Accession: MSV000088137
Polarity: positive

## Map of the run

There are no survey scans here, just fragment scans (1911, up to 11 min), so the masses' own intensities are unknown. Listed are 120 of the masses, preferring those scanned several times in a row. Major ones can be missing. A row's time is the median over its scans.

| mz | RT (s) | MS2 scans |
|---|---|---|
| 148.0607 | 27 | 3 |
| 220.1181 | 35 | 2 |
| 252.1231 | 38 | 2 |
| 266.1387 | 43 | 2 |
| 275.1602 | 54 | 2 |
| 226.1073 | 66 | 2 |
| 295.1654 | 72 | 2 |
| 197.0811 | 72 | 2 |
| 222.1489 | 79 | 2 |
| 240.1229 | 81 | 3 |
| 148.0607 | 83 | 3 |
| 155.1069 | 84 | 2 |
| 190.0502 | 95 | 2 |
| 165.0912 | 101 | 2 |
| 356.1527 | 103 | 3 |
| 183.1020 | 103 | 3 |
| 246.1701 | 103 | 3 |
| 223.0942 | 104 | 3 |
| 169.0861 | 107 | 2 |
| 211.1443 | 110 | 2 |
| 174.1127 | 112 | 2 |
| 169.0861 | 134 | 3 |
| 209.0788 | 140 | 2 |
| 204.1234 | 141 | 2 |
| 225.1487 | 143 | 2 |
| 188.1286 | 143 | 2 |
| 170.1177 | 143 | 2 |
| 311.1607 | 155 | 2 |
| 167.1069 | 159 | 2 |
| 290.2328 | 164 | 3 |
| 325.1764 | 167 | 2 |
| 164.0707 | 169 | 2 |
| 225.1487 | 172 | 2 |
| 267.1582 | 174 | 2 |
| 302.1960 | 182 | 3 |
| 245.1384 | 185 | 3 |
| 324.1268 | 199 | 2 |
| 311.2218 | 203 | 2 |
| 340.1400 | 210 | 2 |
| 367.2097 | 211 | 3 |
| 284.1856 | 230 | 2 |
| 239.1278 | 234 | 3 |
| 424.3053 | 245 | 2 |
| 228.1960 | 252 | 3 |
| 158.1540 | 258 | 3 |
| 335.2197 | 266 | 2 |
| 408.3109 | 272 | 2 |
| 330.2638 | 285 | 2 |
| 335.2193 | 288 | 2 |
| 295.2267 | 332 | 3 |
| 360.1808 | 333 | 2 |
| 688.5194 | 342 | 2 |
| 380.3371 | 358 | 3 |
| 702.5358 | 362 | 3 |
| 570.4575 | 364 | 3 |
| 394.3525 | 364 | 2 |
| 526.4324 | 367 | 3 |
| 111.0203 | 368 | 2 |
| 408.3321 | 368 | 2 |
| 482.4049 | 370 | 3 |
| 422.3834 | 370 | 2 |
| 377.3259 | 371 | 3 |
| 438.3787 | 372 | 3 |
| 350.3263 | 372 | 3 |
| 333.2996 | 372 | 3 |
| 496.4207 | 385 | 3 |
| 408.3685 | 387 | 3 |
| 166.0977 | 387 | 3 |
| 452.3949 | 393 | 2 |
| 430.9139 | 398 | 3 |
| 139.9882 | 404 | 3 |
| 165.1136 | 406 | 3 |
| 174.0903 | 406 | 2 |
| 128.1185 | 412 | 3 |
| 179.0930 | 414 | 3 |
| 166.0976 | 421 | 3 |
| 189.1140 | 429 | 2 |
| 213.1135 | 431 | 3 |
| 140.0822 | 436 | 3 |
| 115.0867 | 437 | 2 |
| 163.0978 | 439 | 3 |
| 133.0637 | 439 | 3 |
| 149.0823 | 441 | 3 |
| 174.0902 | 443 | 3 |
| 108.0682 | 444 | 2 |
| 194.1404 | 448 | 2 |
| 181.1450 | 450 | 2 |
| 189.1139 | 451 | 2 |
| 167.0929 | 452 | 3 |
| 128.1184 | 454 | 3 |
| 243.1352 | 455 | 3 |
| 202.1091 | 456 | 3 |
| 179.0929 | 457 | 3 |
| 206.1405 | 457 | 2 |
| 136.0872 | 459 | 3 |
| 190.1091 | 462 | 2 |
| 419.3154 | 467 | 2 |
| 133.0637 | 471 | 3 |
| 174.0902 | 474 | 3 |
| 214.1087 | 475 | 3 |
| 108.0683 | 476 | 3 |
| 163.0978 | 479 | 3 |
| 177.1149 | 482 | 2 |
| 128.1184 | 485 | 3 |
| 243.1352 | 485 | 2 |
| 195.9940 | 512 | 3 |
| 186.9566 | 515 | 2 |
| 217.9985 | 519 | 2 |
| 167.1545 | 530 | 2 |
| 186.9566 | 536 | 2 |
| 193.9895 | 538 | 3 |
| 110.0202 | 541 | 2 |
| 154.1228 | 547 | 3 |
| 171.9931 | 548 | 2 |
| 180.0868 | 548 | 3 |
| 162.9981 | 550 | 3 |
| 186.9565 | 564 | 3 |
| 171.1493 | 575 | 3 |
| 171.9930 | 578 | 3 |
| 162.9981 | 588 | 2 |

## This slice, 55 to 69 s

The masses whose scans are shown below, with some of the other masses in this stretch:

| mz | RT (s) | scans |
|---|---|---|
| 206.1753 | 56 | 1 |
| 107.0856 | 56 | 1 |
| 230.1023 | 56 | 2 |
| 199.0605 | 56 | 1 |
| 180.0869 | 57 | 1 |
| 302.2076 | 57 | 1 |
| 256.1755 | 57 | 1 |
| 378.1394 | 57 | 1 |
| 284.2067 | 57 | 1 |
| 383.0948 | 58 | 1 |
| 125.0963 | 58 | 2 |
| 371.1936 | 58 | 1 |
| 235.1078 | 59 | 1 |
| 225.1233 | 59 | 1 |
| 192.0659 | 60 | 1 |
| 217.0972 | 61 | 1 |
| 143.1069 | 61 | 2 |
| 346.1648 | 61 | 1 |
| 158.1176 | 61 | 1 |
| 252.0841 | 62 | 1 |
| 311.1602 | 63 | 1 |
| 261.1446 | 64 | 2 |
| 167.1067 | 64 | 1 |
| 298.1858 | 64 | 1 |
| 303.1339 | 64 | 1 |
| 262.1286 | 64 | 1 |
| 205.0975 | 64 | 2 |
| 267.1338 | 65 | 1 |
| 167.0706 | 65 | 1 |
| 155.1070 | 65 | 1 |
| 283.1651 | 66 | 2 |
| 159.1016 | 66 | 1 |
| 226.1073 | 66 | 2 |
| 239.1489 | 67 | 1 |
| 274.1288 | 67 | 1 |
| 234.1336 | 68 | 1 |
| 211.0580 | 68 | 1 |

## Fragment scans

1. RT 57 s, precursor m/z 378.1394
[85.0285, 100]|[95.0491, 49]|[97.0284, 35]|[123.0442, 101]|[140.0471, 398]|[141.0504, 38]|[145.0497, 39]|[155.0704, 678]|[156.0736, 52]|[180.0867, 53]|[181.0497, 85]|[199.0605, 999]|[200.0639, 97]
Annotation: Glucosyringic acid, COc1cc(C(=O)O)cc(OC)c1OC1OC(CO)C(O)C(O)C1O or a close isomer (C15H20O10, [M+NH4]+). Class: Tannins.
Structure candidates for C15H20O10 [M+NH4]+, most likely first: Glucosyringic acid, COc1cc(C(=O)O)cc(OC)c1OC1OC(CO)C(O)C(O)C1O 40%; Benzoic acid + 1O, 2MeO, O-Hex, COc1cc(C(=O)OC2OC(CO)C(O)C(O)C2O)cc(OC)c1O 12%; other 48%
Peak formulas, by exact mass: m/z 85.0285 C4H5O2+; m/z 95.0491 C6H7O+; m/z 123.0442 C7H7O2+; m/z 140.0471 C7H8O3+•; m/z 155.0704 C8H11O3+; m/z 180.0867 C6H14NO5+ loss of C9H10O5; m/z 181.0497 C9H9O4+ loss of C6H15NO6; m/z 199.0605 C9H11O5+ loss of C6H13NO5

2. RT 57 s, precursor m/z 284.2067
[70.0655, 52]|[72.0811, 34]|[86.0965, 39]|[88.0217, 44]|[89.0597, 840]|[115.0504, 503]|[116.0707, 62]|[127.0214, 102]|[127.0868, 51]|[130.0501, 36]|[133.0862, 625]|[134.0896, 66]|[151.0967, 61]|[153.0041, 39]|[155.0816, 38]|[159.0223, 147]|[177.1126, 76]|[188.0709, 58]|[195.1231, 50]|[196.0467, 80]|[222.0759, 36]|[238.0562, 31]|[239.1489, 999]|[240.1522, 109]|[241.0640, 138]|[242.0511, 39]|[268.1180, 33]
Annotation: [M+NH4]+ of C12H26O6; best candidate, uncertain: 3,6,9,12,15-Pentaoxaheptadecan-1-ol, CCOCCOCCOCCOCCOCCO. Class: Organooxygen compounds.
Structure candidates for C12H26O6 [M+NH4]+, most likely first: 3,6,9,12,15-Pentaoxaheptadecan-1-ol, CCOCCOCCOCCOCCOCCO 51%; other 49%
Peak formulas, by exact mass: m/z 89.0597 C4H9O2+; m/z 133.0862 C6H13O3+; m/z 151.0967 C6H15O4+ loss of C6H15NO2; m/z 195.1231 C8H19O5+ loss of C4H11NO; m/z 239.1489 C10H23O6+ loss of C2H7N

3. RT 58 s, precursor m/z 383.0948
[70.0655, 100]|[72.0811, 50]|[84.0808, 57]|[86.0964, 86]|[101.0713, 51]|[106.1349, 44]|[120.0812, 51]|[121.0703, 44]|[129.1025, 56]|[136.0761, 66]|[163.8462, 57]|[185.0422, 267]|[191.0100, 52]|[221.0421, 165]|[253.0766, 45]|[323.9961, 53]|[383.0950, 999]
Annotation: Elutes with scan 1, and together they fit one molecule, C15H20O10, as [M+NH4]+ there and [M+Na]+ here. From this scan alone: Neutral losses: C6H10O5 to 221.0421. Low-mass fragments fit 136.0761 C8H10NO+, 129.1025 C6H13N2O+, 120.0812 C8H10N+, 101.0713 C4H9N2O+, 86.0964 C5H12N+, 84.0808 C5H10N+, 72.0811 C4H10N+, 70.0655 C4H8N+. Commonly read as 136.0761 (tyrosine immonium), 120.0812 (phenylalanine immonium), 86.0964 (leucine or isoleucine immonium), though other structures fit. No formula scored well. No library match.

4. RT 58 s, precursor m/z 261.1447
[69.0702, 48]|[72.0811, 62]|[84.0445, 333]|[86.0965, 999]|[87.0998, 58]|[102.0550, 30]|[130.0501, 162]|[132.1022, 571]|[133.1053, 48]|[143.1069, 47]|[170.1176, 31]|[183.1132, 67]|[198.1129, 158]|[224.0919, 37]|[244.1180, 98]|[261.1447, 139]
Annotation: [M+H]+ of C11H20N2O5; a weak lead is gamma-Glutamylleucine, CC(C)CC(NC(=O)CCC(N)C(=O)O)C(=O)O or something close to it. Class: Carboxylic acids and derivatives.
Peak formulas, by exact mass: m/z 69.0702 C5H9+ loss of C6H12N2O5; m/z 72.0811 C4H10N+ loss of C7H11NO5; m/z 84.0445 C4H6NO+ loss of C7H15NO4; m/z 86.0965 C5H12N+ loss of C6H9NO5; m/z 130.0501 C5H8NO3+ loss of C6H13NO2; m/z 132.1022 C6H14NO2+ loss of C5H7NO3; m/z 143.1069 C8H15O2+ loss of C3H6N2O3; m/z 183.1132 C9H15N2O2+ loss of C2H6O3; m/z 198.1129 C10H16NO3+ loss of CH5NO2; m/z 244.1180 C11H18NO5+ loss of NH3; m/z 261.1447 C11H21N2O5+ precursor

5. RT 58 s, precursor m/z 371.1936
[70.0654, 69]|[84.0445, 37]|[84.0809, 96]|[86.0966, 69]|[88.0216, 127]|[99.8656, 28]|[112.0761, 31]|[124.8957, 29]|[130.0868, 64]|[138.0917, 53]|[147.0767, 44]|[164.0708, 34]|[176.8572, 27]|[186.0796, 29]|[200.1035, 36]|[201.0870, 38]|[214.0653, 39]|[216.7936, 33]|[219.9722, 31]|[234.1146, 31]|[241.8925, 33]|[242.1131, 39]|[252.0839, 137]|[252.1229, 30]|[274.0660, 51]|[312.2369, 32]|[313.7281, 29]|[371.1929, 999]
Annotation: Low-mass fragments fit 147.0767 C5H11N2O3+, 138.0917 C8H12NO+, 130.0868 C6H12NO2+, 112.0761 C6H10NO+, 86.0966 C5H12N+, 84.0809 C5H10N+, 84.0445 C4H6NO+, 70.0654 C4H8N+. Commonly read as 86.0966 (leucine or isoleucine immonium), 84.0809 (lysine or pipecolate immonium), 84.0445 (glutamate or glutamine fragment), though other structures fit. No formula scored well. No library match.

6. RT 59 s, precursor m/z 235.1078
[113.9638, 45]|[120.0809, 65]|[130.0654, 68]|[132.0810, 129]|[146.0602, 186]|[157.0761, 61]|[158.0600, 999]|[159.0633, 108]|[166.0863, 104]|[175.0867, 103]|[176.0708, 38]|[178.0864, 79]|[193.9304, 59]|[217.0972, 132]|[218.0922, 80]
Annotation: [M+H]+ of C12H14N2O3; best candidate, uncertain: Bacilsubteramide A, CC(=O)NCCC1(O)C(=O)Nc2ccccc21.
Structure candidates for C12H14N2O3 [M+H]+, most likely first: Bacilsubteramide A, CC(=O)NCCC1(O)C(=O)Nc2ccccc21 64%; other 36%
Peak formulas, by exact mass: m/z 120.0809 C8H10N+ loss of C4H5NO3; m/z 130.0654 C9H8N+ loss of C3H7NO3; m/z 132.0810 C9H10N+ loss of C3H5NO3; m/z 146.0602 C9H8NO+ loss of C3H7NO2; m/z 157.0761 C10H9N2+ loss of C2H6O3; m/z 158.0600 C10H8NO+ loss of C2H7NO2; m/z 166.0863 C9H12NO2+ loss of C3H3NO; m/z 175.0867 C10H11N2O+ loss of C2H4O2; m/z 178.0864 C10H12NO2+ loss of C2H3NO; m/z 217.0972 C12H13N2O2+ loss of H2O

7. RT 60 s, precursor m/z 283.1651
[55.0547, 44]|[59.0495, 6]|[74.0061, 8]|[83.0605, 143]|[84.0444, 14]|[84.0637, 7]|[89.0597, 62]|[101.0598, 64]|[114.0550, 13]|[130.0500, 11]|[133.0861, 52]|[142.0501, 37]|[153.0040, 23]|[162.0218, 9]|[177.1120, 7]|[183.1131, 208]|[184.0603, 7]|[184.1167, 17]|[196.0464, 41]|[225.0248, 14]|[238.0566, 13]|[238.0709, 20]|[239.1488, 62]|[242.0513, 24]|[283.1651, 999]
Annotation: Tentative composition C14H23N2O4+. This spectrum alone may not be enough to confirm it.
Peak formulas, by exact mass: m/z 55.0547 C4H7+; m/z 83.0605 C4H7N2+; m/z 84.0444 C4H6NO+ loss of C10H17NO3; m/z 101.0598 C5H9O2+ loss of C9H14N2O2; m/z 114.0550 C5H8NO2+ loss of C9H15NO2; m/z 130.0500 C5H8NO3+ loss of C9H15NO; m/z 142.0501 C6H8NO3+ loss of C8H15NO; m/z 183.1131 C9H15N2O2+ loss of C5H8O2; m/z 283.1651 C14H23N2O4+ precursor

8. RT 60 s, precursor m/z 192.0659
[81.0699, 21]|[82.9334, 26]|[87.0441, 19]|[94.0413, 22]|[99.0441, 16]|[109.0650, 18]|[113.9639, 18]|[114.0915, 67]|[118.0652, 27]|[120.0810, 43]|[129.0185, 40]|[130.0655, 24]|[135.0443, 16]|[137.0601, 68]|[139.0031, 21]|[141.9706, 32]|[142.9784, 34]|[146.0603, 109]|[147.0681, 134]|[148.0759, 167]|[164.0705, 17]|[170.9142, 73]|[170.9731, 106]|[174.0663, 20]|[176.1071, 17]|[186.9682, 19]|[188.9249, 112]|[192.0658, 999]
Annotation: C10H10NO3+; most likely C10H9NO3 as [M+H]+. No structure assigned.
Peak formulas, by exact mass: m/z 87.0441 C4H7O2+ loss of C6H3NO; m/z 94.0413 C6H6O+•; m/z 99.0441 C5H7O2+ loss of C5H3NO; m/z 109.0650 C7H9O+ loss of C3HNO2; m/z 118.0652 C8H8N+ loss of C2H2O3; m/z 120.0810 C8H10N+ loss of C2O3; m/z 130.0655 C9H8N+ loss of CH2O3; m/z 135.0443 C8H7O2+ loss of C2H3NO; m/z 137.0601 C8H9O2+ loss of C2HNO; m/z 146.0603 C9H8NO+ loss of CH2O2; m/z 147.0681 C9H9NO+•; m/z 148.0759 C9H10NO+ loss of CO2; m/z 164.0705 C9H10NO2+ loss of CO; m/z 192.0658 C10H10NO3+ precursor

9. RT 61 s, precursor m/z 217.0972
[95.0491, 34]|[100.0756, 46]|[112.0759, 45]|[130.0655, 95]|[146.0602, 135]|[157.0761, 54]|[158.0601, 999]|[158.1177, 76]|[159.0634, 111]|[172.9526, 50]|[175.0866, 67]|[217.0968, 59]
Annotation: Comes out with scan 6, and the two masses fit one molecule, C12H14N2O3, as [M+H]+ there and [M+H-H2O]+ here. So this ion is probably C12H13N2O2+.
Peak formulas, by exact mass: m/z 112.0759 C6H10NO+ loss of C6H3NO; m/z 130.0655 C9H8N+ loss of C3H5NO2; m/z 146.0602 C9H8NO+ loss of C3H5NO; m/z 157.0761 C10H9N2+ loss of C2H4O2; m/z 158.0601 C10H8NO+ loss of C2H5NO; m/z 175.0866 C10H11N2O+ loss of C2H2O; m/z 217.0968 C12H13N2O2+ precursor

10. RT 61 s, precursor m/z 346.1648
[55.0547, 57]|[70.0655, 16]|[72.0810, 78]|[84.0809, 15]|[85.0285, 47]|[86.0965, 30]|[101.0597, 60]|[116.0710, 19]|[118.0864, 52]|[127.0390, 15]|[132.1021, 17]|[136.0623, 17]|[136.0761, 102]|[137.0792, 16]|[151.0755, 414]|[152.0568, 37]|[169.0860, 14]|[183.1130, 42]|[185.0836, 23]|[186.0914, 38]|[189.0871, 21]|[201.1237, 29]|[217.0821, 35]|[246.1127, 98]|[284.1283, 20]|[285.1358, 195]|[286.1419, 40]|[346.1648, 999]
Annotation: Tentative composition C19H24NO5+.
Peak formulas, by exact mass: m/z 55.0547 C4H7+; m/z 72.0810 C4H10N+; m/z 85.0285 C4H5O2+; m/z 86.0965 C5H12N+; m/z 101.0597 C5H9O2+; m/z 116.0710 C5H10NO2+; m/z 118.0864 C5H12NO2+; m/z 132.1021 C6H14NO2+; m/z 136.0761 C8H10NO+; m/z 151.0755 C9H11O2+ loss of C10H13NO3; m/z 186.0914 C12H12NO+ loss of C7H12O4; m/z 246.1127 C14H16NO3+ loss of C5H8O2; m/z 284.1283 C17H18NO3+ loss of C2H6O2; m/z 285.1358 C17H19NO3+•; m/z 346.1648 C19H24NO5+ precursor

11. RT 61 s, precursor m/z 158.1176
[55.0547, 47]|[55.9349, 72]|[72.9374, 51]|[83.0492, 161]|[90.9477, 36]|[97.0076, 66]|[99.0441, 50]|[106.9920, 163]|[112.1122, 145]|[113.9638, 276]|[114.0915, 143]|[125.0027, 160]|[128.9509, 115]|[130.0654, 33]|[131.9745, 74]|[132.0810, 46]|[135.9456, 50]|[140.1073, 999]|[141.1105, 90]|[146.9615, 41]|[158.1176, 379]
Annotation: Composition C8H16NO2+; not identified further.
Peak formulas, by exact mass: m/z 55.0547 C4H7+ loss of C4H9NO2; m/z 83.0492 C5H7O+ loss of C3H9NO; m/z 99.0441 C5H7O2+ loss of C3H9N; m/z 112.1122 C7H14N+ loss of CH2O2; m/z 114.0915 C6H12NO+ loss of C2H4O; m/z 140.1073 C8H14NO+ loss of H2O; m/z 158.1176 C8H16NO2+ precursor

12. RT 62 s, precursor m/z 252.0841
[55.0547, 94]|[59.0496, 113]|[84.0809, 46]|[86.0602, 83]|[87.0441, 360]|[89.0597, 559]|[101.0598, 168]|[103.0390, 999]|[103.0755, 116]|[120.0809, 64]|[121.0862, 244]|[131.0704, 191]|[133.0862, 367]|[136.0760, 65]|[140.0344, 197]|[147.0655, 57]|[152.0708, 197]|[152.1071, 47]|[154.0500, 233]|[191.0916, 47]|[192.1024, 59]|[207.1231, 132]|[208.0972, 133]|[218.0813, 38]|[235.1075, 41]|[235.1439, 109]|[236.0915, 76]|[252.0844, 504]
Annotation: Composition C10H15NNaO5+; not identified further. Class: Carboxylic acids and derivatives. Another ion of the same compound would help confirm this.
Peak formulas, by exact mass: m/z 55.0547 C4H7+ loss of C6H8NNaO5; m/z 59.0496 C3H7O+ loss of C7H8NNaO4; m/z 84.0809 C5H10N+ loss of C5H5NaO5; m/z 86.0602 C4H8NO+ loss of C6H7NaO4; m/z 87.0441 C4H7O2+ loss of C6H8NNaO3; m/z 89.0597 C4H9O2+ loss of C6H6NNaO3; m/z 101.0598 C5H9O2+ loss of C5H6NNaO3; m/z 103.0390 C4H7O3+ loss of C6H8NNaO2; m/z 103.0755 C5H11O2+ loss of C5H4NNaO3; m/z 120.0809 C8H10N+ loss of C2H5NaO5; m/z 121.0862 C5H13O3+ loss of C5H2NNaO2; m/z 131.0704 C6H11O3+ loss of C4H4NNaO2; m/z 133.0862 C6H13O3+ loss of C4H2NNaO2; m/z 136.0760 C8H10NO+ loss of C2H5NaO4; m/z 140.0344 C6H6NO3+ loss of C4H9NaO2; m/z 147.0655 C6H11O4+ loss of C4H4NNaO; m/z 152.0708 C8H10NO2+ loss of C2H5NaO3; m/z 154.0500 C7H8NO3+ loss of C3H7NaO2; m/z 252.0844 C10H15NNaO5+ precursor

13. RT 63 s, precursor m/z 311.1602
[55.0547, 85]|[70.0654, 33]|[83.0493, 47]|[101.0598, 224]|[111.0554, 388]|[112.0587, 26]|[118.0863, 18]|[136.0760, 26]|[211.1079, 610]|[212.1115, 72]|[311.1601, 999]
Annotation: Tentative composition C15H23N2O5+. A better scan would help confirm this.
Peak formulas, by exact mass: m/z 55.0547 C4H7+; m/z 70.0654 C4H8N+; m/z 83.0493 C5H7O+; m/z 101.0598 C5H9O2+; m/z 111.0554 C5H7N2O+; m/z 136.0760 C8H10NO+ loss of C7H13NO4; m/z 211.1079 C10H15N2O3+ loss of C5H8O2; m/z 311.1601 C15H23N2O5+ precursor

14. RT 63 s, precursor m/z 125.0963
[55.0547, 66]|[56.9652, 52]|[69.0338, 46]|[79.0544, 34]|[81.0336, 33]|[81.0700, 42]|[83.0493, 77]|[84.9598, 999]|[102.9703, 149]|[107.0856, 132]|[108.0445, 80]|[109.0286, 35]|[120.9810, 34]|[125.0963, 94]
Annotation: C8H13O+; most likely C8H12O as [M+H]+. No structure assigned. Much of the strong signal is not assigned to this ion.

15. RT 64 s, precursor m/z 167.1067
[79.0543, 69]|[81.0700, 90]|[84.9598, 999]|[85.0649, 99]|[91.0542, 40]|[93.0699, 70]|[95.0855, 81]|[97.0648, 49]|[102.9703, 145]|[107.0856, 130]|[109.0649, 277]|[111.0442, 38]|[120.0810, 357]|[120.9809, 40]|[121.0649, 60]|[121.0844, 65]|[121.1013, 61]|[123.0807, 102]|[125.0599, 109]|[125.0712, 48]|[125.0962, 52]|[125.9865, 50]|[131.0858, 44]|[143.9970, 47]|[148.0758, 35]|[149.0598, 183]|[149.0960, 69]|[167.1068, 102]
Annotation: Neutral losses: C3H6 to 125.0599, C2H4O2 to 107.0856. Low-mass fragments fit 149.0960 C10H13O+, 125.0962 C8H13O+, 125.0599 C7H9O2+, 123.0807 C8H11O+, 121.1013 C9H13+, 121.0649 C8H9O+, 120.0810 C8H10N+, 109.0649 C7H9O+, 107.0856 C8H11+, 95.0855 C7H11+, 93.0699 C7H9+, 85.0649 C5H9O+, 81.0700 C6H9+, 79.0543 C6H7+. Commonly read as 120.0810 (phenylalanine immonium), though other structures fit. No formula scored well. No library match.

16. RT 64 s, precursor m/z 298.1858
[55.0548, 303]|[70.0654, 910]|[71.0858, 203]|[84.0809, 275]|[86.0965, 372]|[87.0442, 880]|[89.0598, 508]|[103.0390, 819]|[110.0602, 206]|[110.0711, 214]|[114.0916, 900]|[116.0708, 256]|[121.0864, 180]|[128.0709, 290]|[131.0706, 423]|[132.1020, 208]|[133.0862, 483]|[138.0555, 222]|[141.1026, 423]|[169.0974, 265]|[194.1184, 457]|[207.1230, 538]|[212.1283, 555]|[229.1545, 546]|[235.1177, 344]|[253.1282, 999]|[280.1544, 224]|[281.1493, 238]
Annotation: Composition C12H28NO7+; not identified further. A better scan would help confirm this.
Peak formulas, by exact mass: m/z 55.0548 C4H7+; m/z 71.0858 C5H11+; m/z 87.0442 C4H7O2+; m/z 89.0598 C4H9O2+; m/z 103.0390 C4H7O3+; m/z 121.0864 C5H13O3+ loss of C7H15NO4; m/z 131.0706 C6H11O3+; m/z 133.0862 C6H13O3+ loss of C6H15NO4; m/z 194.1184 C11H16NO2+; m/z 207.1230 C9H19O5+ loss of C3H9NO2; m/z 212.1283 C11H18NO3+; m/z 235.1177 C10H19O6+; m/z 253.1282 C10H21O7+ loss of C2H7N

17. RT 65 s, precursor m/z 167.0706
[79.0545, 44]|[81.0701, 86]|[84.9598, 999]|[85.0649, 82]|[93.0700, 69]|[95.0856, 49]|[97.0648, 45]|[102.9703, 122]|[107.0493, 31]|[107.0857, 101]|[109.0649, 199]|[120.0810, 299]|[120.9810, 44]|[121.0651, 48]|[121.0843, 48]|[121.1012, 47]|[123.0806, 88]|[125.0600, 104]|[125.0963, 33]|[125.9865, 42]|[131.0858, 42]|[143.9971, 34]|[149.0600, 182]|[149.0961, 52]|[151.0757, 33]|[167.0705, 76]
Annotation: Neutral losses: H2O to 149.0600, C2H2O to 125.0600. Low-mass fragments fit 125.0600 C7H9O2+, 123.0806 C8H11O+, 109.0649 C7H9O+, 107.0857 C8H11+, 93.0700 C7H9+, 85.0649 C5H9O+, 81.0701 C6H9+. No formula scored well. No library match.

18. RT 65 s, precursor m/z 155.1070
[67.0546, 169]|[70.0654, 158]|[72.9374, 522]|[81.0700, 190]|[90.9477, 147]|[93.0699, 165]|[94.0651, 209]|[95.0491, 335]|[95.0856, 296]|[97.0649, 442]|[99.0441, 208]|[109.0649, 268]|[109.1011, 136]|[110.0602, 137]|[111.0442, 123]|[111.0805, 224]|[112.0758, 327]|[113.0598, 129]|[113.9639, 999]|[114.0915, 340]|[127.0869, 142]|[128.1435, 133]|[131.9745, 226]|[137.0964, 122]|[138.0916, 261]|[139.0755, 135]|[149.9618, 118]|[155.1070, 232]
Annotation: Neutral losses: CH2O2 to 109.1011, C2H6O to 109.0649, C4H8 to 99.0441, C2H4O2 to 95.0856. Low-mass fragments fit 137.0964 C9H13O+, 127.0869 C6H11N2O+, 114.0915 C6H12NO+, 113.0598 C6H9O2+, 112.0758 C6H10NO+, 111.0805 C7H11O+, 111.0442 C6H7O2+, 110.0602 C6H8NO+, 109.1011 C8H13+, 109.0649 C7H9O+, 99.0441 C5H7O2+, 97.0649 C6H9O+, 95.0856 C7H11+, 95.0491 C6H7O+, 94.0651 C6H8N+, 93.0699 C7H9+, 81.0700 C6H9+, 67.0546 C5H7+. No formula scored well. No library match.

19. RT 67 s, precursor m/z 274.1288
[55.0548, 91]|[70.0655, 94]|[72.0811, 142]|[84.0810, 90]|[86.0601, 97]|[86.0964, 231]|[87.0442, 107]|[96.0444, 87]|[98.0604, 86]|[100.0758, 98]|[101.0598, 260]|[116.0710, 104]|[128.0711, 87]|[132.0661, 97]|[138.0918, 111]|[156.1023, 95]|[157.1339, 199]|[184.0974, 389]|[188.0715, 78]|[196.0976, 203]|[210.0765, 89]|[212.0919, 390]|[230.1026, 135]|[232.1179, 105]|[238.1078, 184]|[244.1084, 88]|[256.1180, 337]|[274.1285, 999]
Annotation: Composition C12H20NO6+; not identified further.
Peak formulas, by exact mass: m/z 55.0548 C4H7+; m/z 70.0655 C4H8N+; m/z 72.0811 C4H10N+; m/z 84.0810 C5H10N+ loss of C7H10O6; m/z 86.0601 C4H8NO+ loss of C8H12O5; m/z 86.0964 C5H12N+ loss of C7H8O6; m/z 87.0442 C4H7O2+ loss of C8H13NO4; m/z 96.0444 C5H6NO+ loss of C7H14O5; m/z 98.0604 C5H8NO+ loss of C7H12O5; m/z 100.0758 C5H10NO+ loss of C7H10O5; m/z 101.0598 C5H9O2+ loss of C7H11NO4; m/z 116.0710 C5H10NO2+ loss of C7H10O4; m/z 128.0711 C6H10NO2+ loss of C6H10O4; m/z 132.0661 C5H10NO3+ loss of C7H10O3; m/z 138.0918 C8H12NO+ loss of C4H8O5; m/z 156.1023 C8H14NO2+ loss of C4H6O4; m/z 184.0974 C9H14NO3+ loss of C3H6O3; m/z 188.0715 C11H10NO2+; m/z 196.0976 C10H14NO3+ loss of C2H6O3; m/z 210.0765 C10H12NO4+; m/z 212.0919 C10H14NO4+ loss of C2H6O2; m/z 230.1026 C10H16NO5+ loss of C2H4O; m/z 232.1179 C10H18NO5+ loss of C2H2O; m/z 238.1078 C12H16NO4+ loss of 2 H2O; m/z 256.1180 C12H18NO5+ loss of H2O; m/z 274.1285 C12H20NO6+ precursor

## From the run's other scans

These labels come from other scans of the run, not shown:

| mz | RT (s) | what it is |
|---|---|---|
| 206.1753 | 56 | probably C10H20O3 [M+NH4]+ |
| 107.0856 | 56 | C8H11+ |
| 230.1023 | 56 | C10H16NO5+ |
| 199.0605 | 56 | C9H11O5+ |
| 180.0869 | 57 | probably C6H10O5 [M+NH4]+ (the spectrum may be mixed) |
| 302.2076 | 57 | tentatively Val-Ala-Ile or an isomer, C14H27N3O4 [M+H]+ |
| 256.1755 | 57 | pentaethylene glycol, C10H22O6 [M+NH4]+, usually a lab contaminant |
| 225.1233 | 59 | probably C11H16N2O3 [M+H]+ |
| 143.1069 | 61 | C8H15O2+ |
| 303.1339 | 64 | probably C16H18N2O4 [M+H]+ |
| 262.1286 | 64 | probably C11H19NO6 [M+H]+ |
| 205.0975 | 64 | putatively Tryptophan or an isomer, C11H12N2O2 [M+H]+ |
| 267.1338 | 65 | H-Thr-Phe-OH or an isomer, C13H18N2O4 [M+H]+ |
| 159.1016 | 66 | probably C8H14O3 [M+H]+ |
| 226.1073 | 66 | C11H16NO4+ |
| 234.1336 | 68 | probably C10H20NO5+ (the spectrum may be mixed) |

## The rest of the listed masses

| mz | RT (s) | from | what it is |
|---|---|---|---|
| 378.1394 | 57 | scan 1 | Glucosyringic acid or an isomer, C15H20O10 [M+NH4]+ |
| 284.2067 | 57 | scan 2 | tentatively 3,6,9,12,15-Pentaoxaheptadecan-1-ol, C12H26O6 [M+NH4]+, usually a lab contaminant |
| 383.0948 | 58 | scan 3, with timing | probably [M+Na]+ of the molecule that gives 378.1394 (Glucosyringic acid or an isomer) |
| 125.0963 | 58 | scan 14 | probably C8H12O [M+H]+ (the spectrum may be mixed) |
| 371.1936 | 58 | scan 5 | unlabelled |
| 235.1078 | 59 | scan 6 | tentatively Bacilsubteramide A, C12H14N2O3 [M+H]+ |
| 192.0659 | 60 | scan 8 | probably C10H9NO3 [M+H]+ |
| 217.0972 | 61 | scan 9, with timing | probably [M+H-H2O]+ of the molecule that gives 235.1078 (tentatively Bacilsubteramide A) |
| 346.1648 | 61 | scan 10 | tentatively C19H24NO5+ |
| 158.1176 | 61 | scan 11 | C8H16NO2+ |
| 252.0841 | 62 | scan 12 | probably C10H15NNaO5+ |
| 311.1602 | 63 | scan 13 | tentatively C15H23N2O5+ |
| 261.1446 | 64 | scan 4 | tentatively gamma-Glutamylleucine or an isomer, C11H20N2O5 [M+H]+ |
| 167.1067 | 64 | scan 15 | unlabelled |
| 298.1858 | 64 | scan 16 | probably C12H28NO7+ |
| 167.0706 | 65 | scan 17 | unlabelled |
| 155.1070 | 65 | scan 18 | unlabelled |
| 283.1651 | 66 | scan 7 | tentatively C14H23N2O4+ |
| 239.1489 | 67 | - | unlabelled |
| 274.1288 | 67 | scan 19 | C12H20NO6+ |
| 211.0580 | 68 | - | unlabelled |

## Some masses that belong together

- At 57 s, 2 masses probably come from one molecule, Glucosyringic acid or an isomer (C15H20O10): 378.1394 [M+NH4]+ and 383.0948 [M+Na]+.
- At 59 s, 2 masses probably come from one molecule, tentatively Bacilsubteramide A (C12H14N2O3): 235.1078 [M+H]+ and 217.0972 [M+H-H2O]+.